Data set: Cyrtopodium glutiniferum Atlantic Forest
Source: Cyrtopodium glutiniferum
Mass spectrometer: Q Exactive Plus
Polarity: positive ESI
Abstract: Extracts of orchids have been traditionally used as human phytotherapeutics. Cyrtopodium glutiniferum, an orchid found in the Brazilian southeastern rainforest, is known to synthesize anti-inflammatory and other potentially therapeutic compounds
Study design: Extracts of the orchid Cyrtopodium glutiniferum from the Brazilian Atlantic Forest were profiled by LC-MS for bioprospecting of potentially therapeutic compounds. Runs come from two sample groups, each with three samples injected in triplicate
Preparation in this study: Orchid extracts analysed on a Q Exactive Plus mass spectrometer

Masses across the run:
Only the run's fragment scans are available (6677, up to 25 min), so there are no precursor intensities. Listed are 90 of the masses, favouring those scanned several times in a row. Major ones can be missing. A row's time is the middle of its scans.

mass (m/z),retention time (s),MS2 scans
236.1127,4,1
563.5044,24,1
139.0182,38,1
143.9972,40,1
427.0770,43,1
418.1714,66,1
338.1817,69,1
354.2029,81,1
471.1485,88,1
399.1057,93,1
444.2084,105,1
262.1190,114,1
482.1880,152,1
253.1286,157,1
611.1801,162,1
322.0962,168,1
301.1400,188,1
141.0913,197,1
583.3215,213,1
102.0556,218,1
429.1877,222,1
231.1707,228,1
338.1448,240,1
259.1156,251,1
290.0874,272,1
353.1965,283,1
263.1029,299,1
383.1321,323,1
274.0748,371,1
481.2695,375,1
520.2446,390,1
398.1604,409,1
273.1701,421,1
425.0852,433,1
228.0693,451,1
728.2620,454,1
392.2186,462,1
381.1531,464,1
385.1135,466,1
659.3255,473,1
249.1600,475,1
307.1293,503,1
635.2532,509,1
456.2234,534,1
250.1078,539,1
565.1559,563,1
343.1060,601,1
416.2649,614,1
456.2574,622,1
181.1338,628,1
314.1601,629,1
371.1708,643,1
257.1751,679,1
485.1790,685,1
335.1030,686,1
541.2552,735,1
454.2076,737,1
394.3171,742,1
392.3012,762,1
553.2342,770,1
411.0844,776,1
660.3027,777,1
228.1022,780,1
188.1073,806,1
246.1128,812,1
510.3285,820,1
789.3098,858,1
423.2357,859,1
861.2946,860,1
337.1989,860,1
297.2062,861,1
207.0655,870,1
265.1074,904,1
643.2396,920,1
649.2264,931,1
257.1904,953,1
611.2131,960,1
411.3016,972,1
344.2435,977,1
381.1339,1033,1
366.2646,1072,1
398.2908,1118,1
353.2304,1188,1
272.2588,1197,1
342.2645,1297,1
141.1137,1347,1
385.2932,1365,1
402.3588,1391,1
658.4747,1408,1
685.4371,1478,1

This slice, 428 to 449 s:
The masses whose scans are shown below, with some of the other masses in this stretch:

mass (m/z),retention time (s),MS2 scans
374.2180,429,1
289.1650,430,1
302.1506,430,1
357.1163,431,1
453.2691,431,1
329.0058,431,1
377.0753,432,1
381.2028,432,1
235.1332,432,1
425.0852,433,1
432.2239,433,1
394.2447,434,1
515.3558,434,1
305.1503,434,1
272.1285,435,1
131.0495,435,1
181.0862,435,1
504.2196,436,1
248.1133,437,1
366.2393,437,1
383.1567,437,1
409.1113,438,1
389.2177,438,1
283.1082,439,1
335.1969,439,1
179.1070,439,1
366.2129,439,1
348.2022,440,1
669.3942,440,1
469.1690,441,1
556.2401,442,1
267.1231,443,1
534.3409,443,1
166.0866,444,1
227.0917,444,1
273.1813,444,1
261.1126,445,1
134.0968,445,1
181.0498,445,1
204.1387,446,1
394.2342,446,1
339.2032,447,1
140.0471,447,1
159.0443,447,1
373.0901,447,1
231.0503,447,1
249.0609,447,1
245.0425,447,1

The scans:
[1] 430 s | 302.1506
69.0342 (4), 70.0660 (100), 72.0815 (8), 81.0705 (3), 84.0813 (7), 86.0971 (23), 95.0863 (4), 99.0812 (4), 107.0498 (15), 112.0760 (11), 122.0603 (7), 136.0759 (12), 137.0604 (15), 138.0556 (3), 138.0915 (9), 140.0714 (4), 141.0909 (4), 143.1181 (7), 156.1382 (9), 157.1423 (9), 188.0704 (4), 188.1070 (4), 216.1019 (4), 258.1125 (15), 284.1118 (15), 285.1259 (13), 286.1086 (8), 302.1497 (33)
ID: Neutral losses: NH3 to 285.1259. [M+H]+ of C16H19N3O3; a weak lead is prolyltryptophan, O=C(O)C(Cc1c[nH]c2ccccc12)NC(=O)C1CCCN1 or something close to it. Estimated probability 0.52. Likely class: Carboxylic acids and derivatives.
Possible structures for C16H19N3O3 [M+H]+ (probability): prolyltryptophan, O=C(O)C(Cc1c[nH]c2ccccc12)NC(=O)C1CCCN1 (0.28); other (0.72)

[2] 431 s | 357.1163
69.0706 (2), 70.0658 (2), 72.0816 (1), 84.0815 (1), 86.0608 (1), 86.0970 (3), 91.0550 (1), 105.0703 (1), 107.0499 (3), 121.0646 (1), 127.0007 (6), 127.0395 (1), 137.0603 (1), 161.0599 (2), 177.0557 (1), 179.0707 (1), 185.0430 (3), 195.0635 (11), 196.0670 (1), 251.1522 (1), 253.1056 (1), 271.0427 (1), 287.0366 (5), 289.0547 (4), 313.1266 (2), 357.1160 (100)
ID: Neutral losses: CO2 to 313.1266, C5H8 to 289.0547, C6H10O5 to 195.0635. By mass alone: 107.0499 C7H7O+, 105.0703 C8H9+, 86.0970 C5H12N+, 70.0658 C4H8N+, 69.0706 C5H9+. Often a marker: 86.0970 (leucine or isoleucine immonium), 70.0658 (proline immonium); isomers are possible.

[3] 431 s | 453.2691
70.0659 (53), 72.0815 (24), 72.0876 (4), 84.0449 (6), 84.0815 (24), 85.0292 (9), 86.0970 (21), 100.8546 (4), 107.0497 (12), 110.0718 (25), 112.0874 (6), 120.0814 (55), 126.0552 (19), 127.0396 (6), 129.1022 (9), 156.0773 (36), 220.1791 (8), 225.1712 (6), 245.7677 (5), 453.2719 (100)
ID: Ion C20H38N4NaO6+, likely [M+Na]+ of C20H38N4O6; structure open. Another ion of the same compound would help confirm this. Estimated probability 0.83.

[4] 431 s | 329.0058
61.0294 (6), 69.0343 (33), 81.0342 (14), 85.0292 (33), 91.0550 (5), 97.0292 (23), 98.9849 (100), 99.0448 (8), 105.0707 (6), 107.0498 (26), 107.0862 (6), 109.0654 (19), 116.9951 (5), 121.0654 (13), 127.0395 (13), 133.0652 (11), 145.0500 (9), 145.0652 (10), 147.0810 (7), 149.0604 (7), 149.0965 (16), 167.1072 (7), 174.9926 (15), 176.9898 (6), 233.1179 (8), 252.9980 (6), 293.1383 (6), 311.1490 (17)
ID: By mass alone: 109.0654 C7H9O+, 107.0498 C7H7O+, 97.0292 C5H5O2+, 85.0292 C4H5O2+, 69.0343 C4H5O+. Tentative formulas, best first: C12H10O9P+ 0.43.

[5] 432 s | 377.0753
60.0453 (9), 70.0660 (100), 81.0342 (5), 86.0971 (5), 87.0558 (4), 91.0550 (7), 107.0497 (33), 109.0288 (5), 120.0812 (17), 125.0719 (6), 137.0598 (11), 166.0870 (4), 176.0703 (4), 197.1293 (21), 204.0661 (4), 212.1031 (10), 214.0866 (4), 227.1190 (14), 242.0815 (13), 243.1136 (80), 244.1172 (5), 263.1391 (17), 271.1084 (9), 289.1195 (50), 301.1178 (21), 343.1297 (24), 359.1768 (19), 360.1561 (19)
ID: By mass alone: 125.0719 C6H9N2O+, 120.0812 C8H10N+, 107.0497 C7H7O+, 91.0550 C7H7+, 70.0660 C4H8N+. Often a marker: 120.0812 (phenylalanine immonium), 70.0660 (proline immonium); isomers are possible. Tentative formulas, best first: C15H18KN2O7+ 0.09.

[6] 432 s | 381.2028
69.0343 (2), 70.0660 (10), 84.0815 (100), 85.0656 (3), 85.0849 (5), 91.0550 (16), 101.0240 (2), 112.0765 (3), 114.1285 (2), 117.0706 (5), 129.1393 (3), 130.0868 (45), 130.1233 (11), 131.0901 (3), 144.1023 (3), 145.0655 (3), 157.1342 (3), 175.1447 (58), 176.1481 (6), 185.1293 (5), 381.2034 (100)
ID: By mass alone: 130.1233 C7H16NO+, 130.0868 C6H12NO2+, 91.0550 C7H7+, 84.0815 C5H10N+, 70.0660 C4H8N+. Often a marker: 91.0550 (benzyl or tropylium), 84.0815 (lysine or pipecolate immonium); isomers are possible. Tentative formulas, best first: C19H29N2O6+ 0.67. If right, neutral C19H28N2O6, [M+H]+.

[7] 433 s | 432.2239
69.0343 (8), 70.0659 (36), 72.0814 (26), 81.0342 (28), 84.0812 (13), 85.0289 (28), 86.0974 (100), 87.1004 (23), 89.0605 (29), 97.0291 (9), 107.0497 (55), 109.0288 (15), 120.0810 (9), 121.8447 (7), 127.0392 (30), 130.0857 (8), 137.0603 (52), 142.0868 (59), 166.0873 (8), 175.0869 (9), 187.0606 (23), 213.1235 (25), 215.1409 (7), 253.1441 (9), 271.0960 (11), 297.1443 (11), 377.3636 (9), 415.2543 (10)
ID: Best ion formula, uncertain: C20H34NO9+. Estimated probability 0.83.

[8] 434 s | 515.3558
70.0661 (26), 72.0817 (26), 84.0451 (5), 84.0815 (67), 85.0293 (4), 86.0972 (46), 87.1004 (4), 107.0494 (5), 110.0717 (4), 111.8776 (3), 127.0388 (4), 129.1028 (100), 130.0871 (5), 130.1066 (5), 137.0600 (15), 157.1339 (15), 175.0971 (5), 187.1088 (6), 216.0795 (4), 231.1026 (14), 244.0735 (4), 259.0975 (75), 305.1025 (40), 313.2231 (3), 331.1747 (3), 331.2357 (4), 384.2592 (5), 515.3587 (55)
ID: Ion C24H47N6O6+, likely [M+H]+ of C24H46N6O6; structure open. Estimated probability 0.90.

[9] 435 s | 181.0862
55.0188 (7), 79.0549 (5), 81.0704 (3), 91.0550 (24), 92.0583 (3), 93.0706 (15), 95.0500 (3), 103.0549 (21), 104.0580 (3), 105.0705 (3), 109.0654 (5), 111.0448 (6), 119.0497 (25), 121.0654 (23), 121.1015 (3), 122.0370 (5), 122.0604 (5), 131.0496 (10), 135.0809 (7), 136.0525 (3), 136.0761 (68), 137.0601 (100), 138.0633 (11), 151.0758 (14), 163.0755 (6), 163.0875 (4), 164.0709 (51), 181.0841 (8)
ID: Neutral losses: CH2O to 151.0758, C2H4O2 to 121.0654. Ion C10H13O3+, likely [M+H]+ of C10H12O3; structure open. Estimated probability 0.78.
Possible structures for C10H12O3 [M+H]+ (probability): Coniferyl alcohol, COc1cc(C=CCO)ccc1O (0.25); other (0.75)

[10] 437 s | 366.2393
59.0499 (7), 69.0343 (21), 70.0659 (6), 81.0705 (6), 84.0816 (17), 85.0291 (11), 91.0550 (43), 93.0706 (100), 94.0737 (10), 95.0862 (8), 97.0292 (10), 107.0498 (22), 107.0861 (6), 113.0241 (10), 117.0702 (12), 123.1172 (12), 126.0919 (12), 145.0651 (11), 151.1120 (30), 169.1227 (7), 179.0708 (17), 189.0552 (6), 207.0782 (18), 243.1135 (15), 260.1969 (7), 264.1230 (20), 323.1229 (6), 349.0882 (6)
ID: Best ion formula, uncertain: C19H32N3O4+. This scan alone may not settle the call. Estimated probability 0.70.

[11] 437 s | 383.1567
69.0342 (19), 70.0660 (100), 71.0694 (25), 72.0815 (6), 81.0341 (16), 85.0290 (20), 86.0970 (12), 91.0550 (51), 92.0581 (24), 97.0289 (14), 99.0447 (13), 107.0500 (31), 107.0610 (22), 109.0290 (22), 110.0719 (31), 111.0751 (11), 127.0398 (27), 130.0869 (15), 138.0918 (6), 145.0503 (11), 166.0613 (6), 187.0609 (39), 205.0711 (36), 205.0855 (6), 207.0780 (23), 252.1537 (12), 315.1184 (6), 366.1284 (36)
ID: By mass alone: 127.0398 C6H7O3+, 110.0719 C5H8N3+, 107.0500 C7H7O+, 91.0550 C7H7+, 70.0660 C4H8N+. Often a marker: 110.0719 (histidine immonium), 91.0550 (benzyl or tropylium), 70.0660 (proline immonium); isomers are possible. Tentative formulas, best first: C16H23N4O7+ 0.84.

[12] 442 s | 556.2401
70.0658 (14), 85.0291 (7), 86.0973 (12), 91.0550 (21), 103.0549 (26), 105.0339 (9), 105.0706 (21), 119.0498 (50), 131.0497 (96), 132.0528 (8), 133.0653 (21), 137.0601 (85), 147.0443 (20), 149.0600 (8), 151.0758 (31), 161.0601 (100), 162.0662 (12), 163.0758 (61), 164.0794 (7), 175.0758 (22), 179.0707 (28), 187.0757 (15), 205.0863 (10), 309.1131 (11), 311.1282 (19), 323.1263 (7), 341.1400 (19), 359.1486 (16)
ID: [M+NH4]+ of C26H34O12; a weak lead is COc1cc(C(OC2OC(CO)C(O)C(O)C2O)C(CO)Oc2ccc(C=CCO)cc2OC)ccc1O or something close to it. Estimated probability 0.53.

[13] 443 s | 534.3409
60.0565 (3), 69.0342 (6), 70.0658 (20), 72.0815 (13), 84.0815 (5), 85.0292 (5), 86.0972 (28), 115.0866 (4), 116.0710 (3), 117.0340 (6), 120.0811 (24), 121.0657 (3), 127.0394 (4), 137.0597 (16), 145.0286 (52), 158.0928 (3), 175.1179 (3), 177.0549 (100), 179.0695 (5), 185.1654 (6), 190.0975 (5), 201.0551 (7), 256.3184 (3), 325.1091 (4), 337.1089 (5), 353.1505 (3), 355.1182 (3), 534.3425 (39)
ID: By mass alone: 120.0811 C8H10N+, 86.0972 C5H12N+, 72.0815 C4H10N+, 70.0658 C4H8N+, 69.0342 C4H5O+. Often a marker: 120.0811 (phenylalanine immonium), 86.0972 (leucine or isoleucine immonium), 70.0658 (proline immonium); isomers are possible.

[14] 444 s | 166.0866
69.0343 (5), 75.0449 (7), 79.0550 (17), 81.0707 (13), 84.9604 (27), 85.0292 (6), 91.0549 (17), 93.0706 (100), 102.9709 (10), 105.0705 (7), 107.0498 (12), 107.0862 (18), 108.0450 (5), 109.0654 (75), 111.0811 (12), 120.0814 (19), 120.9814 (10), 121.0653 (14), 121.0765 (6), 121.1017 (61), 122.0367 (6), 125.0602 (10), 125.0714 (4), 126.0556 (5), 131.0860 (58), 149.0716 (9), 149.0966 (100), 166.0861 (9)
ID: Neutral losses: CH3NO to 121.0653, CH2O2 to 120.0814, C2H5NO2 to 91.0549. Ion C9H12NO2+, likely [M+H]+ of C9H11NO2; structure open. Estimated probability 0.86.

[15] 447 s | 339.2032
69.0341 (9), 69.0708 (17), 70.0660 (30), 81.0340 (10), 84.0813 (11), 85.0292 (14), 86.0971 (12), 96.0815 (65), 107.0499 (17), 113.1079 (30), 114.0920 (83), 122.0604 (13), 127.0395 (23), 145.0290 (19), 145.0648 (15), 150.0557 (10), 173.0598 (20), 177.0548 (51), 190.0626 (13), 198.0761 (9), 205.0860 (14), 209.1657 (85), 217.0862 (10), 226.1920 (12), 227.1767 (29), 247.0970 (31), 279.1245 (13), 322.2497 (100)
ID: By mass alone: 127.0395 C6H7O3+, 114.0920 C6H12NO+, 113.1079 C6H13N2+, 96.0815 C6H10N+, 70.0660 C4H8N+. Often a marker: 70.0660 (proline immonium); isomers are possible.

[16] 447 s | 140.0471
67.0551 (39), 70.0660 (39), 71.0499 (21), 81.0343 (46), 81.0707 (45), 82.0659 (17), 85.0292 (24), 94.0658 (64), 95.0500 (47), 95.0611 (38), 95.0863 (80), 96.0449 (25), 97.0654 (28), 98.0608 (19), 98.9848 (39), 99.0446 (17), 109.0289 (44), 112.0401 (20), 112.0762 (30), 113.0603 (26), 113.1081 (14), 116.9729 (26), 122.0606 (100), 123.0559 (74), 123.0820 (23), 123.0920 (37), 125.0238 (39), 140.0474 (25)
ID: By mass alone: 125.0238 C6H5O3+, 109.0289 C6H5O2+, 95.0500 C6H7O+, 81.0343 C5H5O+, 67.0551 C5H7+.

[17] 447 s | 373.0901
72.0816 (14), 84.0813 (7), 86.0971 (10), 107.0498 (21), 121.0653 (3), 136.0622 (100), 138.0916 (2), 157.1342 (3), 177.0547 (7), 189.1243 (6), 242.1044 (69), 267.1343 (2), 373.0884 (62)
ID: By mass alone: 136.0622 C5H6N5+, 107.0498 C7H7O+, 86.0971 C5H12N+, 84.0813 C5H10N+, 72.0816 C4H10N+. Often a marker: 136.0622 (protonated adenine); isomers are possible.

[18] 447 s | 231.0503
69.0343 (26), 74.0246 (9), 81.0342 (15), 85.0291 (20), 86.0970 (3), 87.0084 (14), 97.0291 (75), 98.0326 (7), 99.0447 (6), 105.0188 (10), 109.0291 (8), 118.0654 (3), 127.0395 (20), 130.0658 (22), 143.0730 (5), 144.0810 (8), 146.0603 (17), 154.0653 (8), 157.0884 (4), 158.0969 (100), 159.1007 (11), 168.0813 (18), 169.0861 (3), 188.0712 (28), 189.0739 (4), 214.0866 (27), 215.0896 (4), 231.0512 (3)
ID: Ion formula C9H11O7+; adduct and structure open. This scan alone may not settle the call. Some main peaks are unassigned, so the spectrum may be mixed.

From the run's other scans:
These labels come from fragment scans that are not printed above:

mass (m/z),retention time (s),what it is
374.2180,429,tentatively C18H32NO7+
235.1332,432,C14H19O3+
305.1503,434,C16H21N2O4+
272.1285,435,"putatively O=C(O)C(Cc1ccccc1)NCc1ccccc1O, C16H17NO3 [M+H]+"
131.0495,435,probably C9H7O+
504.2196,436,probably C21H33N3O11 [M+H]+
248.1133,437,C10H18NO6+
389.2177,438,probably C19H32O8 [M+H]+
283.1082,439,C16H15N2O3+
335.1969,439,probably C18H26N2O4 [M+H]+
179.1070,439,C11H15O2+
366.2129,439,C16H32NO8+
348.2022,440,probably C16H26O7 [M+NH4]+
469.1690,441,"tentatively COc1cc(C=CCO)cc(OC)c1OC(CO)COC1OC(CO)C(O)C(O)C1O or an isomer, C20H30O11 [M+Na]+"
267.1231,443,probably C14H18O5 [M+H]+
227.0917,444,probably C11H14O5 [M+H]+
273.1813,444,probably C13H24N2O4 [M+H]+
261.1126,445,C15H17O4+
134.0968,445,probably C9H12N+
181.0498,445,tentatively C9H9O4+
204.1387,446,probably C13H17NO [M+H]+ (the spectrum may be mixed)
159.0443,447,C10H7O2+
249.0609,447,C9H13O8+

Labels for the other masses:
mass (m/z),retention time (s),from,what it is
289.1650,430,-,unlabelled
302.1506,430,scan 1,"tentatively prolyltryptophan or an isomer, C16H19N3O3 [M+H]+"
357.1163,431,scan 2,unlabelled
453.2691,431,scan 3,probably C20H38N4O6 [M+Na]+
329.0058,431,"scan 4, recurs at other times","unlabelled (perhaps background, or a peak's tail)"
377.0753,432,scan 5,unlabelled
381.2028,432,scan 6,unlabelled
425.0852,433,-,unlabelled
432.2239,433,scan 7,tentatively C20H34NO9+
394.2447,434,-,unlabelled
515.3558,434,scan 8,probably C24H46N6O6 [M+H]+
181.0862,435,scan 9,probably C10H12O3 [M+H]+
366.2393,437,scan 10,tentatively C19H32N3O4+
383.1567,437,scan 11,unlabelled
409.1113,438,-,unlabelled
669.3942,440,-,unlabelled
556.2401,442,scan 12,"tentatively COc1cc(C(OC2OC(CO)C(O)C(O)C2O)C(CO)Oc2ccc(C=CCO)cc2OC)ccc1O or an isomer, C26H34O12 [M+NH4]+"
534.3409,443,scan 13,unlabelled
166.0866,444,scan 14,probably C9H11NO2 [M+H]+
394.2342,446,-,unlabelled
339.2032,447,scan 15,unlabelled
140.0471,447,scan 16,unlabelled
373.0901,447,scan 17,unlabelled
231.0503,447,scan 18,probably C9H11O7+ (the spectrum may be mixed)
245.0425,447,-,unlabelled